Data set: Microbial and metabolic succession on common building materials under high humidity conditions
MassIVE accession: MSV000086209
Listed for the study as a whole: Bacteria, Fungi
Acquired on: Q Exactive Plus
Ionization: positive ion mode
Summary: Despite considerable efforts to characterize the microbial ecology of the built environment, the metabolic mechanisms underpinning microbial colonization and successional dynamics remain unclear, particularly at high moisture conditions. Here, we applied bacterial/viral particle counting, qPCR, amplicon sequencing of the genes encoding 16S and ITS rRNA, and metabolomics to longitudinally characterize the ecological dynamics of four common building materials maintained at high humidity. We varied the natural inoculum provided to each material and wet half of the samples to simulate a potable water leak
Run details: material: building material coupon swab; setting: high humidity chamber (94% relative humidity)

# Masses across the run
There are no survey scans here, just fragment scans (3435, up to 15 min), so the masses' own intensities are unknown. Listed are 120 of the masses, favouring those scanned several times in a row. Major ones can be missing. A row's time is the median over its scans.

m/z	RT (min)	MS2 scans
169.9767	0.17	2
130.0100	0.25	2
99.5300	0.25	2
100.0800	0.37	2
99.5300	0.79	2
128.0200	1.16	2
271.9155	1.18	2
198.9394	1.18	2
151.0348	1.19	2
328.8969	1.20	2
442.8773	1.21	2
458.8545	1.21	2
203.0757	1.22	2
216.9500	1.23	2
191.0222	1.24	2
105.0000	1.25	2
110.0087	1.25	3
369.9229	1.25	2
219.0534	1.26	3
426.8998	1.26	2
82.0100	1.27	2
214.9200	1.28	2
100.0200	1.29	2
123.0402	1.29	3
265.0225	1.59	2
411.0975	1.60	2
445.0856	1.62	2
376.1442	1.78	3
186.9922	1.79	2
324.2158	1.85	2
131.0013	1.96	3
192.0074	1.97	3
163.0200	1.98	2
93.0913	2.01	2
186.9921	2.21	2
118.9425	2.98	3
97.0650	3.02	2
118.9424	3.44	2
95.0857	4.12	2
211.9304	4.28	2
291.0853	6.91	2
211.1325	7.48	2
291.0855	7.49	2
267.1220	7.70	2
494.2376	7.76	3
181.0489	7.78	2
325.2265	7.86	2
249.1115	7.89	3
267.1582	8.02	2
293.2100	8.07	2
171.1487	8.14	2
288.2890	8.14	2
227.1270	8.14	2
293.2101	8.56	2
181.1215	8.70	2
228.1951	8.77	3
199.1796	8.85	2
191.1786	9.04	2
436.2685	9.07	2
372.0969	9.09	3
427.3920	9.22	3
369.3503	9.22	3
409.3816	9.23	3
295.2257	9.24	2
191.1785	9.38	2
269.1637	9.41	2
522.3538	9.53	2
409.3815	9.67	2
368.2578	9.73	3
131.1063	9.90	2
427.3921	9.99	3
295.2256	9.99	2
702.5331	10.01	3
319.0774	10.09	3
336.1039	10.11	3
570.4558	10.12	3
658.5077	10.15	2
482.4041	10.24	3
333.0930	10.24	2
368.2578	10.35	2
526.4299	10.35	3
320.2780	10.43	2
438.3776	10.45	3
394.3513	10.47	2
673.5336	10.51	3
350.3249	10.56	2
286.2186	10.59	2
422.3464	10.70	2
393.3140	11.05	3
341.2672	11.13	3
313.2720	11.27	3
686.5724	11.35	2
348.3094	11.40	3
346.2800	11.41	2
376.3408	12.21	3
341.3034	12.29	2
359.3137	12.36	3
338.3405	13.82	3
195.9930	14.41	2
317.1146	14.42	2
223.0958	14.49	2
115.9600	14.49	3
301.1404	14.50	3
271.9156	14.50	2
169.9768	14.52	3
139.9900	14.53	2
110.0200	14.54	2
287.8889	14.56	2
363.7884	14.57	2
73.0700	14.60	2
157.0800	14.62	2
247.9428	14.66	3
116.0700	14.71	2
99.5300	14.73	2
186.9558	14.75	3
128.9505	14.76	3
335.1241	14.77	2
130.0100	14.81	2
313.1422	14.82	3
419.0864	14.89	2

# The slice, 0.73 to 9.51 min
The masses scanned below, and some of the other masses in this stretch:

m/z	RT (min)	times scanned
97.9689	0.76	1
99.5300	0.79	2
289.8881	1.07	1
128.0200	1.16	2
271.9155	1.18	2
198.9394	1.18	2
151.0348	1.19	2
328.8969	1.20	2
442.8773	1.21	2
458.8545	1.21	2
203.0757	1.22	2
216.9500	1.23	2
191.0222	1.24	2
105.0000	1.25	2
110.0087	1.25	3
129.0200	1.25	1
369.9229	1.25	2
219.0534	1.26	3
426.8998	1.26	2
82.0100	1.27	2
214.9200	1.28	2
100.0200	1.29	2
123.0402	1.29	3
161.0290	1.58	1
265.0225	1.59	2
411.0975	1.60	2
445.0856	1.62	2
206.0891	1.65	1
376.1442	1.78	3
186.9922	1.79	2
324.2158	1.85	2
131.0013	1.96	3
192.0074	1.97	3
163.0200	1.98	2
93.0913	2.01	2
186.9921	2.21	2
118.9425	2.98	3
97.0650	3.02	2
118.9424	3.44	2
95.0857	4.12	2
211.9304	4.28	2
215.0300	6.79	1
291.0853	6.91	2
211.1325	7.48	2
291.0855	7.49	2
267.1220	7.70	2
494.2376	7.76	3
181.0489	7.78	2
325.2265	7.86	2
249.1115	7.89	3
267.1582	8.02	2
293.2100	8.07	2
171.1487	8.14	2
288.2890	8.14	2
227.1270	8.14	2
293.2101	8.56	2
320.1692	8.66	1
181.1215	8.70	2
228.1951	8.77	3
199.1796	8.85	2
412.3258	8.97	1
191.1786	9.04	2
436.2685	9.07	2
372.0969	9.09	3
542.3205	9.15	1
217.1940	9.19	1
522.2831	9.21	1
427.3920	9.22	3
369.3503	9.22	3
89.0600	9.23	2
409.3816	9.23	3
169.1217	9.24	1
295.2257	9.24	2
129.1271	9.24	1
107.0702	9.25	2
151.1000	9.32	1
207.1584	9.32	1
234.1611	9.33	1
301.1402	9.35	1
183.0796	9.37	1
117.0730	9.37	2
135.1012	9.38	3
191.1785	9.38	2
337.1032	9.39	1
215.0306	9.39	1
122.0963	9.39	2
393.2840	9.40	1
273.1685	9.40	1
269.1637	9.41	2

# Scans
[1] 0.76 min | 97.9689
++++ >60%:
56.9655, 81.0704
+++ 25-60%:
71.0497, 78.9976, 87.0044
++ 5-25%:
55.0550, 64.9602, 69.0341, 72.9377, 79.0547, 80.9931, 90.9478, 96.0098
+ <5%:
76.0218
Not annotated.

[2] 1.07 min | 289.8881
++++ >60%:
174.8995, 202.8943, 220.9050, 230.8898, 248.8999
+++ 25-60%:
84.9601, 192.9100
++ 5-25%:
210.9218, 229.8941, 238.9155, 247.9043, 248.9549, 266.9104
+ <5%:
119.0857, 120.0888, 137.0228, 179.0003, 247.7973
Reads as inorganic or metal-containing ion.

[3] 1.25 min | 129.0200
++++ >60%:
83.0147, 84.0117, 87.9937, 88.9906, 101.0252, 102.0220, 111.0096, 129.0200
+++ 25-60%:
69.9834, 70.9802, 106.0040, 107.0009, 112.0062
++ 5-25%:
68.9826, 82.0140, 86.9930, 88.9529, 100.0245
Mass differences fit H2O to 111.0096, CO to 101.0252, CH2O2 to 83.0147.

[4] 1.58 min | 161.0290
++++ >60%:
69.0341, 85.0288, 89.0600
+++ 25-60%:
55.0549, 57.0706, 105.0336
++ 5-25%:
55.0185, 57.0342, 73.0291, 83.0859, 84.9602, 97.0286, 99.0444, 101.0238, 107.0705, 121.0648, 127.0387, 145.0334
Fragments with one fitting formula: 101.0238 C4H5O3+, 99.0444 C5H7O2+, 85.0288 C4H5O2+, 73.0291 C3H5O2+, 69.0341 C4H5O+, 57.0706 C4H9+, 57.0342 C3H5O+, 55.0549 C4H7+, 55.0185 C3H3O+.

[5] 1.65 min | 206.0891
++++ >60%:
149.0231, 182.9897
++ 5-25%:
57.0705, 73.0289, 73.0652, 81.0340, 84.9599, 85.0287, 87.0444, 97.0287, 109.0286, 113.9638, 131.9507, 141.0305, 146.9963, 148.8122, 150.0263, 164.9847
Fragments with one fitting formula: 109.0286 C6H5O2+, 97.0287 C5H5O2+, 87.0444 C4H7O2+, 85.0287 C4H5O2+, 81.0340 C5H5O+, 73.0652 C4H9O+, 73.0289 C3H5O2+, 57.0705 C4H9+.

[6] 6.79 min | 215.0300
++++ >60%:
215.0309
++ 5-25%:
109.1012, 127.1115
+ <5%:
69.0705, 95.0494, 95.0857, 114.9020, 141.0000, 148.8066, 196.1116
Fragments with one fitting formula: 95.0494 C6H7O+.

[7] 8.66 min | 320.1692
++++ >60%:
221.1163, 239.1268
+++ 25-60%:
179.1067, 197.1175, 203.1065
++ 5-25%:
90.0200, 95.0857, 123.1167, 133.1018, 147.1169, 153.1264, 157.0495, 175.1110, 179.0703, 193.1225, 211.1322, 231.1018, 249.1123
Best ion formula, uncertain: C14H26NO7+.
Peak assignments: m/z 95.0857 C7H11+ | m/z 123.1167 C9H15+ | m/z 133.1018 C10H13+ | m/z 147.1169 C11H15+ | m/z 153.1264 C10H17O+ | m/z 157.0495 C7H9O4+ | m/z 175.1110 C12H15O+ | m/z 179.1067 C11H15O2+ | m/z 193.1225 C12H17O2+ | m/z 197.1175 C11H17O3+ | m/z 203.1065 C13H15O2+ | m/z 211.1322 C12H19O3+ | m/z 221.1163 C13H17O3+ | m/z 231.1018 C14H15O3+ | m/z 239.1268 C13H19O4+ | m/z 249.1123 C14H17O4+

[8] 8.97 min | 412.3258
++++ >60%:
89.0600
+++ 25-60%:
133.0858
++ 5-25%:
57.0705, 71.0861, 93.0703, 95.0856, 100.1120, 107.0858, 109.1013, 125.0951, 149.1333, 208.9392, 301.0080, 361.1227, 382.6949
Ion C20H46NO7+, likely [M+NH4]+ of C20H42O7; structure open. Class: Organooxygen compounds. A better scan would help confirm this.
Ranked candidates for C20H42O7 [M+NH4]+: 43% CCCCCCCCOCCOCCOCCOCCOCCOCCO | 4% CCCCC(CC)COCCOCCOCCOCCOCCOCCO | 53% other
Peak assignments: m/z 57.0705 C4H9+ | m/z 71.0861 C5H11+ | m/z 89.0600 C4H9O2+ | m/z 93.0703 C7H9+ | m/z 95.0856 C7H11+ | m/z 107.0858 C8H11+ | m/z 109.1013 C8H13+ | m/z 125.0951 C8H13O+ | m/z 133.0858 C6H13O3+ | m/z 149.1333 C11H17+

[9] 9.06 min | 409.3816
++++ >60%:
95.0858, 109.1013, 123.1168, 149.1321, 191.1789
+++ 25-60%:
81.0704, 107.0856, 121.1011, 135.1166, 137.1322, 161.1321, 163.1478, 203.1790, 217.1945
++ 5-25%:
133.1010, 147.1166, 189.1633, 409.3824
Ion formula C30H49+; adduct and structure open.
Peak assignments: m/z 81.0704 C6H9+ | m/z 95.0858 C7H11+ | m/z 107.0856 C8H11+ | m/z 109.1013 C8H13+ | m/z 121.1011 C9H13+ | m/z 123.1168 C9H15+ | m/z 133.1010 C10H13+ | m/z 135.1166 C10H15+ | m/z 137.1322 C10H17+ | m/z 147.1166 C11H15+ | m/z 149.1321 C11H17+ | m/z 161.1321 C12H17+ | m/z 163.1478 C12H19+ | m/z 189.1633 C14H21+ | m/z 191.1789 C14H23+ | m/z 203.1790 C15H23+ | m/z 217.1945 C16H25+ | m/z 409.3824 C30H49+ precursor

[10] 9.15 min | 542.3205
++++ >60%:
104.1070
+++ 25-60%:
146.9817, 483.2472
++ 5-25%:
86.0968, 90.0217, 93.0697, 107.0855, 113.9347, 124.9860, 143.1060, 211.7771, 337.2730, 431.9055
Ion C26H50NNaO7P+, likely [M+Na]+ of C26H50NO7P; structure open. Class: Glycerophospholipids.
Peak assignments: m/z 86.0968 C5H12N+ | m/z 93.0697 C7H9+ | m/z 104.1070 C5H14NO+ | m/z 107.0855 C8H11+ | m/z 143.1060 C8H15O2+ | m/z 146.9817 C2H5NaO4P+ | m/z 483.2472 C23H41NaO7P+ (loss of C3H9N)

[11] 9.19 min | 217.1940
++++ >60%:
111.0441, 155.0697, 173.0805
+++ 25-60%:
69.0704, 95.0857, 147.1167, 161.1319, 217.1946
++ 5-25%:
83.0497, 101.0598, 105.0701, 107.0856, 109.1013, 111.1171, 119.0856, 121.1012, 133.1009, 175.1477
Best ion formula, uncertain: C16H25+.

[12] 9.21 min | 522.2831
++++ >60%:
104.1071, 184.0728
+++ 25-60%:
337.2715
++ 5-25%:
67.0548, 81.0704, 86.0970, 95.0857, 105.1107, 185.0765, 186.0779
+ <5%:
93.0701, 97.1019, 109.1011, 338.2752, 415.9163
Tentatively the lipid LPS 18:2 (C24H44NO9P, [M+H]+).
Peak assignments: m/z 67.0548 C5H7+ | m/z 81.0704 C6H9+ | m/z 86.0970 C5H12N+ | m/z 95.0857 C7H11+ | m/z 104.1071 C5H14NO+ | m/z 109.1011 C8H13+ | m/z 184.0728 C5H15NO4P+

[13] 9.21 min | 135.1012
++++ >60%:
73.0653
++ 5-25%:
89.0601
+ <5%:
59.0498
Likely 2-(2-Ethoxyethoxy)ethanol, CCOCCOCCO (C6H14O3, [M+H]+). Class: Organooxygen compounds.
Ranked candidates for C6H14O3 [M+H]+: 80% 2-(2-Ethoxyethoxy)ethanol, CCOCCOCCO | 20% other
Peak assignments: m/z 73.0653 C4H9O+ (*CCOCC) | m/z 89.0601 C4H9O2+ (loss of C2H6O)

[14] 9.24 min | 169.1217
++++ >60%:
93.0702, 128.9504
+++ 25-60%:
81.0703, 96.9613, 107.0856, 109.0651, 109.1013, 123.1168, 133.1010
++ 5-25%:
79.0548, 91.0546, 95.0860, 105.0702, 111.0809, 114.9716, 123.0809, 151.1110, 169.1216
Ion C10H17O2+, likely [M+H]+ of C10H16O2; structure open.
Peak assignments: m/z 79.0548 C6H7+ (loss of C4H10O2) | m/z 81.0703 C6H9+ (loss of C4H8O2) | m/z 91.0546 C7H7+ | m/z 93.0702 C7H9+ (loss of C3H8O2) | m/z 95.0860 C7H11+ (loss of C3H6O2) | m/z 105.0702 C8H9+ | m/z 107.0856 C8H11+ (loss of C2H6O2) | m/z 109.0651 C7H9O+ (loss of C3H8O) | m/z 109.1013 C8H13+ (loss of C2H4O2) | m/z 111.0809 C7H11O+ (loss of C3H6O) | m/z 123.0809 C8H11O+ (loss of C2H6O) | m/z 123.1168 C9H15+ (loss of CH2O2) | m/z 133.1010 C10H13+ (loss of 2 H2O) | m/z 151.1110 C10H15O+ (loss of H2O) | m/z 169.1216 C10H17O2+ precursor

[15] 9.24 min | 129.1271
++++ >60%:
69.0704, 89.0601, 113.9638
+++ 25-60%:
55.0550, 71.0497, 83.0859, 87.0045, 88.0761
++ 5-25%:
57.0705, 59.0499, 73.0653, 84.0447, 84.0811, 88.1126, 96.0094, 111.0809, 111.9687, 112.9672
Mass differences fit C2H6O to 83.0859, C4H8 to 73.0653. Fragments with one fitting formula: 88.1126 C5H14N+, 84.0811 C5H10N+, 83.0859 C6H11+, 73.0653 C4H9O+, 71.0497 C4H7O+, 69.0704 C5H9+, 59.0499 C3H7O+, 57.0705 C4H9+, 55.0550 C4H7+.

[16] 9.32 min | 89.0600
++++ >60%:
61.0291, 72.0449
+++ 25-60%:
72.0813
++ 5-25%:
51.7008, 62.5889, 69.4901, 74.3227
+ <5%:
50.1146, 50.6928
Best ion formula, uncertain: C4H9O2+. May be an in-source fragment. Much of the strong signal is not assigned to this ion.

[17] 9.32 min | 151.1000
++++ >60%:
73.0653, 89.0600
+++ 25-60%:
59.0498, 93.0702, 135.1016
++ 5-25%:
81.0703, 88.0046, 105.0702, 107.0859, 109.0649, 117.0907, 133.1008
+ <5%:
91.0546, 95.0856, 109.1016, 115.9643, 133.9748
Fragments with one fitting formula: 109.0649 C7H9O+, 107.0859 C8H11+, 105.0702 C8H9+, 93.0702 C7H9+, 81.0703 C6H9+.

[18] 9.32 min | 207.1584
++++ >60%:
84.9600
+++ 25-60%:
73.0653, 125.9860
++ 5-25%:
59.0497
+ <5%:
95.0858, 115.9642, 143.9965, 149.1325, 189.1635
Ion C10H23O4+, likely [M+H]+ of C10H22O4; structure open. Much of the strong signal is not assigned to this ion.

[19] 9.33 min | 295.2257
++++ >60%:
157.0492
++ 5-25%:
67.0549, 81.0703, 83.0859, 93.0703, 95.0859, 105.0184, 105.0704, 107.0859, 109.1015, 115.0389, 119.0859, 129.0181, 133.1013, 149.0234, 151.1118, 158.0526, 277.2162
Ion formula C18H31O3+; adduct and structure open. A better scan would help confirm this. Much of the strong signal is not assigned to this ion.

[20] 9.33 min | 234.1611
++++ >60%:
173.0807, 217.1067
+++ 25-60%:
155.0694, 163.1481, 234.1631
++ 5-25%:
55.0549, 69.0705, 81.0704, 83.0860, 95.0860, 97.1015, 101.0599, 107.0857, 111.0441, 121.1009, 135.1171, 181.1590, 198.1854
Fragments with one fitting formula: 163.1481 C12H19+, 135.1171 C10H15+, 121.1009 C9H13+, 107.0857 C8H11+, 97.1015 C7H13+, 95.0860 C7H11+, 83.0860 C6H11+, 81.0704 C6H9+, 69.0705 C5H9+, 55.0549 C4H7+.

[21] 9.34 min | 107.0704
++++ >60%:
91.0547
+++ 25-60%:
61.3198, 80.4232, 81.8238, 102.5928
Best ion formula, uncertain: C4H11O3+. A better scan would help confirm this. Much of the strong signal is not assigned to this ion.

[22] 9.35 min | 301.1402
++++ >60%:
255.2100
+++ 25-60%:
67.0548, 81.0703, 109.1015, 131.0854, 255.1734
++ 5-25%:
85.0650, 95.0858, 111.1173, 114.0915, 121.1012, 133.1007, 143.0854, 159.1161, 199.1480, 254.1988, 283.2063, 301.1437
Best ion formula, uncertain: C16H22NaO4+.
Peak assignments: m/z 67.0548 C5H7+ | m/z 81.0703 C6H9+ | m/z 85.0650 C5H9O+ | m/z 95.0858 C7H11+ | m/z 109.1015 C8H13+ | m/z 111.1173 C8H15+ | m/z 121.1012 C9H13+ | m/z 131.0854 C10H11+ | m/z 133.1007 C10H13+ | m/z 143.0854 C11H11+ | m/z 159.1161 C12H15+ | m/z 199.1480 C15H19+ | m/z 301.1437 C16H22NaO4+ precursor

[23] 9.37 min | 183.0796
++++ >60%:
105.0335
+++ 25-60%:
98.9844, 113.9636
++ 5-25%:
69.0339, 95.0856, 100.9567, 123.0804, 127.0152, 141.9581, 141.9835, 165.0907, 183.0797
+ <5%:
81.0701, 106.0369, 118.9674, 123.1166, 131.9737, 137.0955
Likely Benzophenone, O=C(c1ccccc1)c1ccccc1 (C13H10O, [M+H]+). Class: Benzene and substituted derivatives.
Ranked candidates for C13H10O [M+H]+: 79% Benzophenone, O=C(c1ccccc1)c1ccccc1 | 4% 1-phenylhepta-3,5-diyn-1-one, CC#CC#CCC(=O)c1ccccc1 | 17% other
Peak assignments: m/z 69.0339 C4H5O+ | m/z 105.0335 C7H5O+ benzoyl | m/z 183.0797 C13H11O+ precursor

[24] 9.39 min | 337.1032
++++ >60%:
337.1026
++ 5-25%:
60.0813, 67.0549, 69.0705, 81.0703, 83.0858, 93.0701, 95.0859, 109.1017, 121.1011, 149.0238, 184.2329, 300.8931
Best ion formula, uncertain: C18H18NaO5+.
Peak assignments: m/z 67.0549 C5H7+ | m/z 69.0705 C5H9+ | m/z 81.0703 C6H9+ | m/z 83.0858 C6H11+ | m/z 93.0701 C7H9+ | m/z 95.0859 C7H11+ | m/z 109.1017 C8H13+ | m/z 121.1011 C9H13+ | m/z 149.0238 C8H5O3+ | m/z 337.1026 C18H18NaO5+ precursor

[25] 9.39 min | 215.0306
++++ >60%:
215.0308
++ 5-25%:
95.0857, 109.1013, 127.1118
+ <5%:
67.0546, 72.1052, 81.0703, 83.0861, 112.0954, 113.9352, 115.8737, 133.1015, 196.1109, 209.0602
No confident match or formula.

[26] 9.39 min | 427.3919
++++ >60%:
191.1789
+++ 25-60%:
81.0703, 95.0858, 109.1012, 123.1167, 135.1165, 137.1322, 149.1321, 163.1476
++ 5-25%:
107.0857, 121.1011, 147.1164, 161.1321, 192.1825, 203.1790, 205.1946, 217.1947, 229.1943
Ion C30H51O+, likely [M+H]+ of C30H50O; structure open. Class: Prenol lipids.
Ranked candidates for C30H50O [M+H]+: 48% Friedelin, CC1C(=O)CCC2C1(C)CCC1C2(C)CCC2(C)C3CC(C)(C)CCC3(C)CCC12C | 8% Germanicol, CC1(C)C=C2C3CCC4C5(C)CCC(O)C(C)(C)C5CCC4(C)C3(C)CCC2(C)CC1 | 5% CC1C(=O)CCC2C1(C)CCC1(C)C3(C)CCC4(C)CCC(C)(C)CC4C3CCC21C | 3% CC1CC(C)(C)CC2C1CCC1(C)C3CCC4(C)C(C)C(=O)CCC4C3(C)CCC21C | 36% other
Peak assignments: m/z 81.0703 C6H9+ | m/z 95.0858 C7H11+ | m/z 107.0857 C8H11+ | m/z 109.1012 C8H13+ | m/z 121.1011 C9H13+ | m/z 123.1167 C9H15+ | m/z 135.1165 C10H15+ | m/z 137.1322 C10H17+ | m/z 147.1164 C11H15+ | m/z 149.1321 C11H17+ | m/z 161.1321 C12H17+ | m/z 163.1476 C12H19+ | m/z 191.1789 C14H23+ | m/z 203.1790 C15H23+ | m/z 205.1946 C15H25+ | m/z 217.1947 C16H25+ | m/z 229.1943 C17H25+

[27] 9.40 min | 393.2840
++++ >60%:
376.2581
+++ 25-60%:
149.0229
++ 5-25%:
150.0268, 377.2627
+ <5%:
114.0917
Best ion formula, uncertain: C21H37N4O3+.
Ranked candidates for C21H33N3O3 [M+NH4]+: 25% CC(C)(C)C(=O)Nc1cc(NC(=O)C(C)(C)C)cc(NC(=O)C(C)(C)C)c1 | 75% other
Peak assignments: m/z 149.0229 C8H5O3+ | m/z 376.2581 C21H34N3O3+ (loss of NH3)

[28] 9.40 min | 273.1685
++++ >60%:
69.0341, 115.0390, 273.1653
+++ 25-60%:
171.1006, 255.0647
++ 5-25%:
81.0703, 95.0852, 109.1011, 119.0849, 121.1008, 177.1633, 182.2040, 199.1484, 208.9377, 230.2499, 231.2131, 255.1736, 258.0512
Ion C14H25O5+, likely [M+H]+ of C14H24O5; structure open.
Ranked candidates for C14H24O5 [M+H]+: 54% dibutyl oxolane-2,5-dicarboxylate, CCCCOC(=O)C1CCC(C(=O)OCCCC)O1 | 6% bis(2-methylpropyl) oxolane-2,5-dicarboxylate, CC(C)COC(=O)C1CCC(C(=O)OCC(C)C)O1 | 40% other
Peak assignments: m/z 69.0341 C4H5O+ | m/z 81.0703 C6H9+ | m/z 95.0852 C7H11+ | m/z 109.1011 C8H13+ | m/z 115.0390 C5H7O3+ | m/z 119.0849 C9H11+ | m/z 121.1008 C9H13+ | m/z 171.1006 C9H15O3+ | m/z 177.1633 C13H21+ (loss of CH4O5)

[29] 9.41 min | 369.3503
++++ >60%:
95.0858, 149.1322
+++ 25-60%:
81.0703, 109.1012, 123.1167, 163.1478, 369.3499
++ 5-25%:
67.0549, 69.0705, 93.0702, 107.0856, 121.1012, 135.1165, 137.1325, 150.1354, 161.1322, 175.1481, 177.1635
Ion formula C27H45+; adduct and structure open. Class: Steroids and steroid derivatives.
Peak assignments: m/z 67.0549 C5H7+ | m/z 69.0705 C5H9+ | m/z 81.0703 C6H9+ | m/z 93.0702 C7H9+ | m/z 95.0858 C7H11+ | m/z 107.0856 C8H11+ | m/z 109.1012 C8H13+ | m/z 121.1012 C9H13+ | m/z 123.1167 C9H15+ | m/z 135.1165 C10H15+ | m/z 137.1325 C10H17+ | m/z 149.1322 C11H17+ | m/z 161.1322 C12H17+ | m/z 163.1478 C12H19+ | m/z 175.1481 C13H19+ | m/z 177.1635 C13H21+ | m/z 369.3499 C27H45+ precursor

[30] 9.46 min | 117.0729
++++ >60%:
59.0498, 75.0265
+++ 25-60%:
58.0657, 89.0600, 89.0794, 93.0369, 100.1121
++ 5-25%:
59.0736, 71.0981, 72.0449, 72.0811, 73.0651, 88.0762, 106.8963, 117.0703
Mass differences fit CO to 89.0794, C3H6 to 75.0265.

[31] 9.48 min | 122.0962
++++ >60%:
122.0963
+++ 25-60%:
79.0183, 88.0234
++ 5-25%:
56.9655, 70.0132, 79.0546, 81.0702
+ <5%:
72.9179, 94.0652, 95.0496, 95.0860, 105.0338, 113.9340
Ion formula C8H12N+; adduct and structure open. A better scan would help confirm this. Much of the strong signal is not assigned to this ion.

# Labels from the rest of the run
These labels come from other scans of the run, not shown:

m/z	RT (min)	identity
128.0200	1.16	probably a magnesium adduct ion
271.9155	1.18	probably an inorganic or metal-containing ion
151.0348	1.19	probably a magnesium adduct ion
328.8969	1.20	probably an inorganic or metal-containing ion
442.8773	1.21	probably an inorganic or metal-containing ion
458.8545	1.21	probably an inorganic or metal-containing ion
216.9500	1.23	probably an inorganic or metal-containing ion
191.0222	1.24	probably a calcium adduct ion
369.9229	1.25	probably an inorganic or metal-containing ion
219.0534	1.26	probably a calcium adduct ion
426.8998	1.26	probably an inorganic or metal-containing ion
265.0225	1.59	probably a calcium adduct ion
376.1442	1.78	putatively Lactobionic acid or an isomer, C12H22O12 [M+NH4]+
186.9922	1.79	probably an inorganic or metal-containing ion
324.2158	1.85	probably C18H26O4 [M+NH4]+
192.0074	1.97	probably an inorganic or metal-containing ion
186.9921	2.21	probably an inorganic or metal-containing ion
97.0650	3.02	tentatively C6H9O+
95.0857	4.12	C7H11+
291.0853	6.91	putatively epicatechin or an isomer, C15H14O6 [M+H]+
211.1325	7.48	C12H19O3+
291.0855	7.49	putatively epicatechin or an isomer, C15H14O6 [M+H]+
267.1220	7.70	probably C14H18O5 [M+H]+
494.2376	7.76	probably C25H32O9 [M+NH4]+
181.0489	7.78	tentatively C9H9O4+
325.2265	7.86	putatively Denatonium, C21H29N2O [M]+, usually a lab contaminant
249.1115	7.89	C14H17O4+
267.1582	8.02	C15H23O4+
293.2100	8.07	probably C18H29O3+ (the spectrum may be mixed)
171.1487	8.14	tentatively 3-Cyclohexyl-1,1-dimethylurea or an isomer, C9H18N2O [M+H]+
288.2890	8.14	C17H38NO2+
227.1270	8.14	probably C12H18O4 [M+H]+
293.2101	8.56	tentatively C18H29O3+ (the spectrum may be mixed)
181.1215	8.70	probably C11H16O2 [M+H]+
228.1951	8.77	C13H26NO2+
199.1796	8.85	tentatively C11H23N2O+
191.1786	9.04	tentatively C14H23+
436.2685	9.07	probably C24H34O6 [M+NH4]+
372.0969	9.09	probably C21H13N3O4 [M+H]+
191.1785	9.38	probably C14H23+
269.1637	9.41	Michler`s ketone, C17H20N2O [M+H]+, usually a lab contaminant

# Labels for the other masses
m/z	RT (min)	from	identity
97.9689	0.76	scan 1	unlabelled
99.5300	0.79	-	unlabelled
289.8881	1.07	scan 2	probably an inorganic or metal-containing ion
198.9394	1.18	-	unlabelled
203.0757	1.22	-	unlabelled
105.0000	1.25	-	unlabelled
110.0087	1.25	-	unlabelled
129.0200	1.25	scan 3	unlabelled
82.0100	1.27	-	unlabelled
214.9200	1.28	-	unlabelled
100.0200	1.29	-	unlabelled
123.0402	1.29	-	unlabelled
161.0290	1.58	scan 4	unlabelled
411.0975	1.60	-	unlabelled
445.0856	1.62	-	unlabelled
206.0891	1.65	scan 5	unlabelled
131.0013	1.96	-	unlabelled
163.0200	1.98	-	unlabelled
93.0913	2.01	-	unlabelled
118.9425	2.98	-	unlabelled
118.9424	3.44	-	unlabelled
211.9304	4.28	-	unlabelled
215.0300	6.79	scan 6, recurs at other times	unlabelled (perhaps background, or a peak's tail)
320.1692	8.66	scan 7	tentatively C14H26NO7+
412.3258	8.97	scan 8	probably C20H42O7 [M+NH4]+
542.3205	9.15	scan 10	probably C26H50NO7P [M+Na]+
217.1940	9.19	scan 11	tentatively C16H25+
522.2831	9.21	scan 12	tentatively LPS 18:2, C24H44NO9P [M+H]+
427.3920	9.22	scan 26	probably C30H50O [M+H]+
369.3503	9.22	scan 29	C27H45+
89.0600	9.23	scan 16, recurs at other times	tentatively C4H9O2+ (the spectrum may be mixed) (perhaps background, or a peak's tail)
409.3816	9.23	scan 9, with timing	probably [M+H-H2O]+ of the molecule that gives 427.3920 (C30H50O)
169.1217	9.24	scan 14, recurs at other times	probably C10H16O2 [M+H]+ (perhaps background, or a peak's tail)
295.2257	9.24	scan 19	probably C18H31O3+ (the spectrum may be mixed)
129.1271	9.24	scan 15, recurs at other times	unlabelled (perhaps background, or a peak's tail)
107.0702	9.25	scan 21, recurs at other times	tentatively C4H11O3+ (the spectrum may be mixed) (perhaps background, or a peak's tail)
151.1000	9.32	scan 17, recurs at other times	unlabelled (perhaps background, or a peak's tail)
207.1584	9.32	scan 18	probably C10H22O4 [M+H]+ (the spectrum may be mixed)
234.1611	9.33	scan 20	unlabelled
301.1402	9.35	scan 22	tentatively C16H22NaO4+
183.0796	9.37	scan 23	likely Benzophenone, C13H10O [M+H]+, usually a lab contaminant
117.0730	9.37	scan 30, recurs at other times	unlabelled (perhaps background, or a peak's tail)
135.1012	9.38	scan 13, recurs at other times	likely 2-(2-Ethoxyethoxy)ethanol, C6H14O3 [M+H]+, usually a lab contaminant (perhaps background, or a peak's tail)
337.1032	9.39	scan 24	tentatively C18H18NaO5+
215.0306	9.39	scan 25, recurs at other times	unlabelled (perhaps background, or a peak's tail)
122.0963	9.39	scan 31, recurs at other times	probably C8H12N+ (the spectrum may be mixed) (perhaps background, or a peak's tail)
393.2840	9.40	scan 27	tentatively C21H37N4O3+
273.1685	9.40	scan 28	probably C14H24O5 [M+H]+

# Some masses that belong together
- At 9.22 min, 2 masses probably come from one molecule, C30H50O: 427.3920 [M+H]+ and 409.3816 [M+H-H2O]+.